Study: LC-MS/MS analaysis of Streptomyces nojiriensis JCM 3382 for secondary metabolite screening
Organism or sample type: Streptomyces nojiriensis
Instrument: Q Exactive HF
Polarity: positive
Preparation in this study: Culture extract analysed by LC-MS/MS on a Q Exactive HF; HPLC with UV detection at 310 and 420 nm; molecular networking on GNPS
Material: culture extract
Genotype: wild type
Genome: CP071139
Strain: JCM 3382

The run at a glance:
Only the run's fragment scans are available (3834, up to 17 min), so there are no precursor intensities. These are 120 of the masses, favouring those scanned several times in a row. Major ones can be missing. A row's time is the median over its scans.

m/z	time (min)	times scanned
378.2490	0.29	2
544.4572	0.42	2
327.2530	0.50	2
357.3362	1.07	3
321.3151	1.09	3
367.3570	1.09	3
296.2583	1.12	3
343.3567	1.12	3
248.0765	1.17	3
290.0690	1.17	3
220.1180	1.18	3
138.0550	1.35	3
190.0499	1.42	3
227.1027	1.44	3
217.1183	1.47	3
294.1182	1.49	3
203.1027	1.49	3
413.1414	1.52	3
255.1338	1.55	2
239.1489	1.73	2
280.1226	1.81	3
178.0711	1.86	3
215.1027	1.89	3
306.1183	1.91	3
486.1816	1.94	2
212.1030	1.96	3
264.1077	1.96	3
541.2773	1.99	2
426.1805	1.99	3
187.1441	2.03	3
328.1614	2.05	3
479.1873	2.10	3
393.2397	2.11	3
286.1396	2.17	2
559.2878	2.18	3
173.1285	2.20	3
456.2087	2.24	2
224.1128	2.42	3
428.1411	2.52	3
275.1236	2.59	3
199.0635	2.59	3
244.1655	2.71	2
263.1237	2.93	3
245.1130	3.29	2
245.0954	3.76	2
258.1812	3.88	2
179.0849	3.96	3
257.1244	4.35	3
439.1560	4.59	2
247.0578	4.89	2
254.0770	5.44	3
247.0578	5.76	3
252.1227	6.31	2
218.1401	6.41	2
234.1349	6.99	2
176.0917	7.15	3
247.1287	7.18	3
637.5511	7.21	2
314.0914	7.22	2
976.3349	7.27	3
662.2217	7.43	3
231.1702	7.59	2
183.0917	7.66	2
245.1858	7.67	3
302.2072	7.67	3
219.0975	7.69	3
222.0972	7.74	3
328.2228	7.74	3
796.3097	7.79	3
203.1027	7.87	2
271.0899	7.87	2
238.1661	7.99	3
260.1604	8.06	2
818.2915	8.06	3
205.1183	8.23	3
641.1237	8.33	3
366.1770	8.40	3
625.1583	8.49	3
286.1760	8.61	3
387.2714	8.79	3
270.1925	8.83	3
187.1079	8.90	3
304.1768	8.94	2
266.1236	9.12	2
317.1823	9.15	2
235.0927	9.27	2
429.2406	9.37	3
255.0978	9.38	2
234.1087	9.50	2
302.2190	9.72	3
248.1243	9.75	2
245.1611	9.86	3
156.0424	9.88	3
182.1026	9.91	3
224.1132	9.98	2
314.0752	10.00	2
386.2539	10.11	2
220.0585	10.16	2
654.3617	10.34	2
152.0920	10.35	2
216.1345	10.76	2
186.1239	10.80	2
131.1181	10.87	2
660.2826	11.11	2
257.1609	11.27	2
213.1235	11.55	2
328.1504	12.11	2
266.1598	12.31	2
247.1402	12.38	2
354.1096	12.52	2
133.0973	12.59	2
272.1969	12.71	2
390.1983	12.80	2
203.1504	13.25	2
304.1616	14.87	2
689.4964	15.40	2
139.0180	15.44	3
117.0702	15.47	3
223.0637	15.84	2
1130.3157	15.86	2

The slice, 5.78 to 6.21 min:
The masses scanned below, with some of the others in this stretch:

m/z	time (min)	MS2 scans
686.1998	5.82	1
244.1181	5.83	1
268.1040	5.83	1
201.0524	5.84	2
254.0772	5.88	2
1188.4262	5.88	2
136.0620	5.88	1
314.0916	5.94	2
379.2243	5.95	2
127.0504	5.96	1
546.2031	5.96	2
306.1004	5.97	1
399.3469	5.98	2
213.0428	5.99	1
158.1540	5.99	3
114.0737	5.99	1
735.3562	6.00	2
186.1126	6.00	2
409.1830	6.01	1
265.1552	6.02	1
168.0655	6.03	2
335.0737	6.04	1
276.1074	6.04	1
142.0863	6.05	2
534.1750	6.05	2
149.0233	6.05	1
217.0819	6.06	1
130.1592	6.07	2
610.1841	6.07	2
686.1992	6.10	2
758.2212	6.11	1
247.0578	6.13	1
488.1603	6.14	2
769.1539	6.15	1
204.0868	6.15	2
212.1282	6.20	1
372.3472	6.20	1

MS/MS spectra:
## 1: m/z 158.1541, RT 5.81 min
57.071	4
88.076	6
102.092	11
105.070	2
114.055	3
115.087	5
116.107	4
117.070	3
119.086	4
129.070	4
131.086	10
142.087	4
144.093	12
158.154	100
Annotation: Ion C9H20NO+, likely [M+H]+ of C9H19NO; structure open.

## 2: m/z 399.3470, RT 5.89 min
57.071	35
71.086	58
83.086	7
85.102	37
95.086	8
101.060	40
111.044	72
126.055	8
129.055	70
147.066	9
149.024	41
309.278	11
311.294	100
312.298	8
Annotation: Ion C24H47O4+, likely [M+H]+ of C24H46O4; structure open. Confidence 0.97.
Peaks: 311.294 C20H39O2+ (C4H8O2 lost) | 147.066 C6H11O4+ | 129.055 C6H9O3+ | 111.044 C6H7O2+ | 101.060 C5H9O2+ | 95.086 C7H11+ | 85.102 C6H13+ | 83.086 C6H11+ | 71.086 C5H11+ | 57.071 C4H9+

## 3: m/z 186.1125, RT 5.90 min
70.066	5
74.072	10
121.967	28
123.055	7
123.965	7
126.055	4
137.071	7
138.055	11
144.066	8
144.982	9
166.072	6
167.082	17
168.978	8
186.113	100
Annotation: Best ion formula, uncertain: C9H16NO3+. This spectrum alone may not be enough to confirm it.

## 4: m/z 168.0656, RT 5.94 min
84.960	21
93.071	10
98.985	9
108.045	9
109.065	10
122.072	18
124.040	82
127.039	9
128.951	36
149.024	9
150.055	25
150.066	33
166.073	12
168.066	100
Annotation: Composition C8H10NO3+; not identified further. Confidence 1.00.
Peaks: 168.066 precursor | 150.055 C8H8NO2+ (H2O lost) | 127.039 C6H7O3+ (C2H3N lost) | 124.040 C6H6NO2+ (C2H4O lost) | 109.065 C7H9O+ (CHNO2 lost) | 108.045 C6H6NO+ (C2H4O2 lost) | 93.071 C7H9+ (CHNO3 lost)

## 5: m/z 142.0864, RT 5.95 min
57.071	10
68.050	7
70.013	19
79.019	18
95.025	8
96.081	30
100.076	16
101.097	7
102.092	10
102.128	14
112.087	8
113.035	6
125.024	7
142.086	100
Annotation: Composition C7H12NO2+; not identified further. Confidence 0.99.
Peaks: 142.086 precursor | 100.076 C5H10NO+ (C2H2O lost) | 96.081 C6H10N+ (CH2O2 lost) | 79.019 C5H3O+ | 68.050 C4H6N+ (C3H6O2 lost) | 57.071 C4H9+ (C3H3NO2 lost)

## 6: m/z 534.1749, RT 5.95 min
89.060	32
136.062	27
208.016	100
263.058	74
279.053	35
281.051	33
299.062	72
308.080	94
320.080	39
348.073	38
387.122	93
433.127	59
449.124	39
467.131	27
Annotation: Fragments with one fitting formula: 136.062 C5H6N5+, 89.060 C4H9O2+.

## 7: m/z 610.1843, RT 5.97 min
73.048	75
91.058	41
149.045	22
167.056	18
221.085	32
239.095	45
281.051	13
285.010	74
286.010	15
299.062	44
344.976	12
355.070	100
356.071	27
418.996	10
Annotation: Fragments with one fitting formula: 149.045 C5H9O5+.

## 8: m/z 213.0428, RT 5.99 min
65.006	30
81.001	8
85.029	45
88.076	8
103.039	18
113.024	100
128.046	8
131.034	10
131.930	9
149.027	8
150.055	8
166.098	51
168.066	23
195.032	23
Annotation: Precursor loses H2O to 195.032. Fragments with one fitting formula: 103.039 C4H7O3+, 85.029 C4H5O2+.

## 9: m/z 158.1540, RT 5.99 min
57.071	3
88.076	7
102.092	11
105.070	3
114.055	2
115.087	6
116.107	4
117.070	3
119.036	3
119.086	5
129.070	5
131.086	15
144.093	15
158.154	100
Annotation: Ion C9H20NO+, likely [M+H]+ of C9H19NO; structure open.

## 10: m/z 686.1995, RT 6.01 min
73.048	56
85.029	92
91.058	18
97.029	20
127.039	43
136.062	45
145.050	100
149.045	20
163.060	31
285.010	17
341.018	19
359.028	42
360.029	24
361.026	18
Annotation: Fragments with one fitting formula: 149.045 C5H9O5+, 145.050 C6H9O4+, 136.062 C5H6N5+, 127.039 C6H7O3+, 97.029 C5H5O2+, 85.029 C4H5O2+.

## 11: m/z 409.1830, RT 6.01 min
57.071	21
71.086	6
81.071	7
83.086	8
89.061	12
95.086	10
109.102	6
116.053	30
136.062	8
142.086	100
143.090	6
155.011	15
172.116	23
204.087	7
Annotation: Fragments with one fitting formula: 142.086 C7H12NO2+, 136.062 C5H6N5+, 109.102 C8H13+, 95.086 C7H11+, 83.086 C6H11+.

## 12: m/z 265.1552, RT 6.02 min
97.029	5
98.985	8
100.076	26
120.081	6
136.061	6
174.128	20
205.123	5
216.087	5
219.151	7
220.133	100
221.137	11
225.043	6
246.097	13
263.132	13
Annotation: Ion C14H21N2O3+, likely [M+H]+ of C14H20N2O3; structure open. Confidence 0.94. Likely class: Carboxylic acids and derivatives.
Peaks: 220.133 C13H18NO2+ (CH3NO lost) | 205.123 C13H17O2+ (CH4N2O lost) | 174.128 C12H16N+ (C2H5NO3 lost) | 120.081 C8H10N+ | 100.076 C5H10NO+ | 97.029 C5H5O2+

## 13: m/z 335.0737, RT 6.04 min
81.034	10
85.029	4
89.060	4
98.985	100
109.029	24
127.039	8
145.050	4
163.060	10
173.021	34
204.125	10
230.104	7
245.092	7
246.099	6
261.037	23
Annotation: Ion C9H20O11P+, likely [M+H]+ of C9H19O11P; structure open. Confidence 0.97. Likely class: Glycerophospholipids.
Possible structures for C9H19O11P [M+H]+ (probability): Glycerylphosphoinositol, O=P(O)(OCC(O)CO)OC1C(O)C(O)C(O)C(O)C1O: 0.25 | O=P(O)(OCC(O)CO)OC1OC(CO)C(O)C(O)C1O: 0.04 | O=P(O)(OC(CO)CO)OC1C(O)C(O)C(O)C(O)C1O (in silico): 0.03 | other: 0.68
Peaks: 261.037 C6H14O9P+ (C3H6O2 lost) | 173.021 C3H10O6P+ | 163.060 C6H11O5+ | 127.039 C6H7O3+ | 109.029 C6H5O2+ | 98.985 H4O4P+ | 89.060 C4H9O2+ | 85.029 C4H5O2+ | 81.034 C5H5O+

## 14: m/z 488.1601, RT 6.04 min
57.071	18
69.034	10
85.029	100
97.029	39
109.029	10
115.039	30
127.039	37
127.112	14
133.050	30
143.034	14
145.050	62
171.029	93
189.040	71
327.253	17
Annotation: Fragments with one fitting formula: 145.050 C6H9O4+, 143.034 C6H7O4+, 133.050 C5H9O4+, 127.112 C8H15O+, 127.039 C6H7O3+, 115.039 C5H7O3+, 109.029 C6H5O2+, 97.029 C5H5O2+, 85.029 C4H5O2+.

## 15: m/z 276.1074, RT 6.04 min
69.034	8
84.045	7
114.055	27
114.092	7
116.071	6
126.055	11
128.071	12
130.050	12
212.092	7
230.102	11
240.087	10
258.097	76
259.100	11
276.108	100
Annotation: Ion C11H18NO7+, likely [M+H]+ of C11H17NO7; structure open. Confidence 0.79.
Peaks: 276.108 precursor | 258.097 C11H16NO6+ (H2O lost) | 240.087 C11H14NO5+ (2 H2O lost) | 230.102 C10H16NO5+ (CH2O2 lost) | 212.092 C10H14NO4+ (CH2O2 + H2O lost) | 130.050 C5H8NO3+ | 128.071 C6H10NO2+ | 126.055 C6H8NO2+ | 116.071 C5H10NO2+ | 114.092 C6H12NO+ | 114.055 C5H8NO2+ | 84.045 C4H6NO+ | 69.034 C4H5O+

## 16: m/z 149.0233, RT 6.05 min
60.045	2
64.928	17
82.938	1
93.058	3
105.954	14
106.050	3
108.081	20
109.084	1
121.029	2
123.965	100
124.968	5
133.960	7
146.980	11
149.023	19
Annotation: Composition C8H5O3+; not identified further. May be an in-source fragment. Much of the strong signal is not assigned to this ion.

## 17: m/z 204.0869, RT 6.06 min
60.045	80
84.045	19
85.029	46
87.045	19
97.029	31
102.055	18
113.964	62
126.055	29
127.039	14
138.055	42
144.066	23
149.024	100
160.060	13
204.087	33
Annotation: Composition C8H14NO5+; not identified further. Confidence 0.99.
Peaks: 204.087 precursor | 160.060 C6H10NO4+ (C2H4O lost) | 144.066 C6H10NO3+ (C2H4O2 lost) | 138.055 C7H8NO2+ | 127.039 C6H7O3+ (C2H7NO2 lost) | 126.055 C6H8NO2+ (C2H6O3 lost) | 102.055 C4H8NO2+ | 97.029 C5H5O2+ | 87.045 C4H7O2+ | 85.029 C4H5O2+ | 84.045 C4H6NO+ | 60.045 C2H6NO+

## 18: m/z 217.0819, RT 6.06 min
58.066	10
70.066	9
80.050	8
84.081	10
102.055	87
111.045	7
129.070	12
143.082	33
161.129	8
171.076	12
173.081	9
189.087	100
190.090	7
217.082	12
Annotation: Ion C8H13N2O5+, likely [M+H]+ of C8H12N2O5; structure open. Confidence 0.85. Likely class: Carboxylic acids and derivatives.
Possible structures (probability): 2-[4-(carboxymethyl)-3-oxopiperazin-1-yl]acetic acid, O=C(O)CN1CCN(CC(=O)O)C(=O)C1 as [M+H]+: 0.19 | Ethylenediaminetriacetic acid, O=C(O)CNCCN(CC(=O)O)CC(=O)O as [M+H-H2O]+: 0.13 | CC(C(=O)O)N1CC(C(=O)O)NCC1=O as [M+H]+ (in silico): 0.03 | other: 0.65
Peaks: 217.082 precursor | 189.087 C7H13N2O4+ (CO lost) | 171.076 C7H11N2O3+ (CH2O2 lost) | 143.082 C6H11N2O2+ (C2H2O3 lost) | 111.045 C6H7O2+ | 102.055 C4H8NO2+ | 84.081 C5H10N+ | 80.050 C5H6N+ | 70.066 C4H8N+ | 58.066 C3H8N+

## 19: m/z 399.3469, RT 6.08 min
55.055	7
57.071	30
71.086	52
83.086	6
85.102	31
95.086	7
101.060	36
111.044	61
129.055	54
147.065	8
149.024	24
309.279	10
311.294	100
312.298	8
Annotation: Ion C24H47O4+, likely [M+H]+ of C24H46O4; structure open. Confidence 0.98. Likely class: Fatty Acyls.
Possible structures for C24H46O4 [M+H]+ (probability): bis(7-methyloctyl) hexanedioate, CC(C)CCCCCCOC(=O)CCCCC(=O)OCCCCCCC(C)C: 0.07 | dinonyl hexanedioate, CCCCCCCCCOC(=O)CCCCC(=O)OCCCCCCCCC: 0.05 | 6-octadecoxy-6-oxohexanoic acid, CCCCCCCCCCCCCCCCCCOC(=O)CCCCC(=O)O: 0.03 | other: 0.85
Peaks: 311.294 C20H39O2+ (C4H8O2 lost) | 309.279 C20H37O2+ (C4H10O2 lost) | 147.065 C6H11O4+ | 129.055 C6H9O3+ | 111.044 C6H7O2+ | 101.060 C5H9O2+ | 95.086 C7H11+ | 85.102 C6H13+ | 83.086 C6H11+ | 71.086 C5H11+ | 57.071 C4H9+ | 55.055 C4H7+

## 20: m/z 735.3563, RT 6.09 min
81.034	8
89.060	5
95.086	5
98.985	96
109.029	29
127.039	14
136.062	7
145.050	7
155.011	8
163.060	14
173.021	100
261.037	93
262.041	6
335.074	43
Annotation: [M+H]+ of C31H59O17P; a weak lead is LPIM1(16:0/0:0), CCCCCCCCCCCCCCCC(=O)OCC(O)COP(=O)(O)OC1C(O)C(O)C(O)C(O)C1OC1OC(CO)C(O)C(O)C1O or something close to it. Confidence 0.51. Likely class: Glycerophospholipids.
Possible structures for C31H59O17P [M+H]+ (probability): LPIM1(16:0/0:0), CCCCCCCCCCCCCCCC(=O)OCC(O)COP(=O)(O)OC1C(O)C(O)C(O)C(O)C1OC1OC(CO)C(O)C(O)C1O: 0.35 | other: 0.65
Peaks: 335.074 C9H20O11P+ | 261.037 C6H14O9P+ | 173.021 C3H10O6P+ | 163.060 C6H11O5+ | 155.011 C3H8O5P+ | 145.050 C6H9O4+ | 127.039 C6H7O3+ | 109.029 C6H5O2+ | 98.985 H4O4P+ | 95.086 C7H11+ | 89.060 C4H9O2+ | 81.034 C5H5O+

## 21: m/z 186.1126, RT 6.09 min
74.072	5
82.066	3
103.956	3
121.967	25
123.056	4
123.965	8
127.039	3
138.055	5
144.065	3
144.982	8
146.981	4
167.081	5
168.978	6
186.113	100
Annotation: Best ion formula, uncertain: C9H16NO3+. This spectrum alone may not be enough to confirm it.

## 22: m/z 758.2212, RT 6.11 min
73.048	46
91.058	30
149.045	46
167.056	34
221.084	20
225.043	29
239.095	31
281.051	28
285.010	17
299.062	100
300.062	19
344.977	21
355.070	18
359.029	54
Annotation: Fragments with one fitting formula: 149.045 C5H9O5+.

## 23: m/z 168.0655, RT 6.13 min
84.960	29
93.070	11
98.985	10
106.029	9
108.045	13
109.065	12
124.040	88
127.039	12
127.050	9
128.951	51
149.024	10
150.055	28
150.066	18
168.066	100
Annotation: Composition C8H10NO3+; not identified further. Confidence 1.00.
Peaks: 168.066 precursor | 150.055 C8H8NO2+ (H2O lost) | 127.039 C6H7O3+ (C2H3N lost) | 124.040 C6H6NO2+ (C2H4O lost) | 109.065 C7H9O+ (CHNO2 lost) | 108.045 C6H6NO+ (C2H4O2 lost) | 106.029 C6H4NO+ (C2H6O2 lost) | 93.070 C7H9+ (CHNO3 lost)

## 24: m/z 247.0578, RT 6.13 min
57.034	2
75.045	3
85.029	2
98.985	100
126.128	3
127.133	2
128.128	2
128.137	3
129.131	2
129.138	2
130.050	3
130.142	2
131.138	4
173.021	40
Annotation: Ranked ion formulas (unconfirmed): C6H16O8P+ 0.72. If right, neutral C6H15O8P, [M+H]+. Assuming C6H16O8P+: fragment formulas: 173.021 C3H10O6P+, 98.985 H4O4P+.

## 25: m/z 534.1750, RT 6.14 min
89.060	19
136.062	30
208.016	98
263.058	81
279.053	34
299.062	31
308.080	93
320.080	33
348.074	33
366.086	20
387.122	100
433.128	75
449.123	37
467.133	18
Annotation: Fragments with one fitting formula: 136.062 C5H6N5+, 89.060 C4H9O2+.

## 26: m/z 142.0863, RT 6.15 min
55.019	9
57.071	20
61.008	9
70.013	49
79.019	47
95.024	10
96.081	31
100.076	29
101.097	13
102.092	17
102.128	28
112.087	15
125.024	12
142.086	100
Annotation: Composition C7H12NO2+; not identified further. Confidence 0.99.
Peaks: 142.086 precursor | 100.076 C5H10NO+ (C2H2O lost) | 96.081 C6H10N+ (CH2O2 lost) | 79.019 C5H3O+ | 57.071 C4H9+ (C3H3NO2 lost) | 55.019 C3H3O+ (C4H9NO lost)

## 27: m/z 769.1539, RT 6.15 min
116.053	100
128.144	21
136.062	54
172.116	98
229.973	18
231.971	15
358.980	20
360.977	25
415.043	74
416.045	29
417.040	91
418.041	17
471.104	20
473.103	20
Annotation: Fragments with one fitting formula: 136.062 C5H6N5+, 128.144 C8H18N+.

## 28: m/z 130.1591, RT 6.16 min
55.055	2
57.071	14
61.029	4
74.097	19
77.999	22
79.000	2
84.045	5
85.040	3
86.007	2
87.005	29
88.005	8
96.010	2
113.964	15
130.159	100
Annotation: Best ion formula, uncertain: C8H20N+.

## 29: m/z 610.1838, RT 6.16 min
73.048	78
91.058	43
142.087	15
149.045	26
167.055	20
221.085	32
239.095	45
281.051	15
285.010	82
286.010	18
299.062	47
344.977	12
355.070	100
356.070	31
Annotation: Fragments with one fitting formula: 149.045 C5H9O5+, 142.087 C7H12NO2+.

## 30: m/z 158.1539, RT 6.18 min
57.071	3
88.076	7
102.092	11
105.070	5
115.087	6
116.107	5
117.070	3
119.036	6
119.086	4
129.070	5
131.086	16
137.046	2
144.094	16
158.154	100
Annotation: Ion C9H20NO+, likely [M+H]+ of C9H19NO; structure open.

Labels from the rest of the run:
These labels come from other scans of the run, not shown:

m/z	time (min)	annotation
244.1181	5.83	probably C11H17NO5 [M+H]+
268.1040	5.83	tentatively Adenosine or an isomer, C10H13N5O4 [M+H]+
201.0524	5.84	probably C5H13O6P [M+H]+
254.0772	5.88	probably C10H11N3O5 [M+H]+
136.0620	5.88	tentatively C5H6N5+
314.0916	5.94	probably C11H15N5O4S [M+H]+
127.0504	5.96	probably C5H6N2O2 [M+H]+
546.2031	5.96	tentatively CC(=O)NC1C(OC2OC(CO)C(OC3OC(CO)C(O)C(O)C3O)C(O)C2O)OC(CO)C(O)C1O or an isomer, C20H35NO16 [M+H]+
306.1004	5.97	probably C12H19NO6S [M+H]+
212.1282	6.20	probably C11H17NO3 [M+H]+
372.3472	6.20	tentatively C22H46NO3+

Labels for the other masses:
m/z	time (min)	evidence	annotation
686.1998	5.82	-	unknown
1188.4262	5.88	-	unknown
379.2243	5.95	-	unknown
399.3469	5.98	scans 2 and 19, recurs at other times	probably C24H46O4 [M+H]+ (perhaps background, or a peak's tail)
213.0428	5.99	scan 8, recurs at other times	unknown (perhaps background, or a peak's tail)
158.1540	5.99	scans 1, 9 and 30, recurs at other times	probably C9H19NO [M+H]+ (perhaps background, or a peak's tail)
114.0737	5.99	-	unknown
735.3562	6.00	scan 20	tentatively LPIM1(16:0/0:0) or an isomer, C31H59O17P [M+H]+
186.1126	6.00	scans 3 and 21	tentatively C9H16NO3+
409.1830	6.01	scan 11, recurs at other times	unknown (perhaps background, or a peak's tail)
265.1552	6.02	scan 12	probably C14H20N2O3 [M+H]+
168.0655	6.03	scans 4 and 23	C8H10NO3+
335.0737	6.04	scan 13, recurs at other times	probably C9H19O11P [M+H]+ (perhaps background, or a peak's tail)
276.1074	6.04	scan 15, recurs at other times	probably C11H17NO7 [M+H]+ (perhaps background, or a peak's tail)
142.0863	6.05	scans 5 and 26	C7H12NO2+
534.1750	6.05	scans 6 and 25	unknown
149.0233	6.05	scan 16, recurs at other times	probably C8H5O3+ (the spectrum may be mixed) (perhaps background, or a peak's tail)
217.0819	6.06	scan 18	probably C8H12N2O5 [M+H]+
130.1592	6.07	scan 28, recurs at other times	tentatively C8H20N+ (perhaps background, or a peak's tail)
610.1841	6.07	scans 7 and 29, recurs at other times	unknown (perhaps background, or a peak's tail)
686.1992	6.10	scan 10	unknown
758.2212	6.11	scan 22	unknown
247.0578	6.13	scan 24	unknown
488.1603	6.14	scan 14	unknown
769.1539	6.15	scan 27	unknown
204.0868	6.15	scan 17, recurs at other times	C8H14NO5+ (perhaps background, or a peak's tail)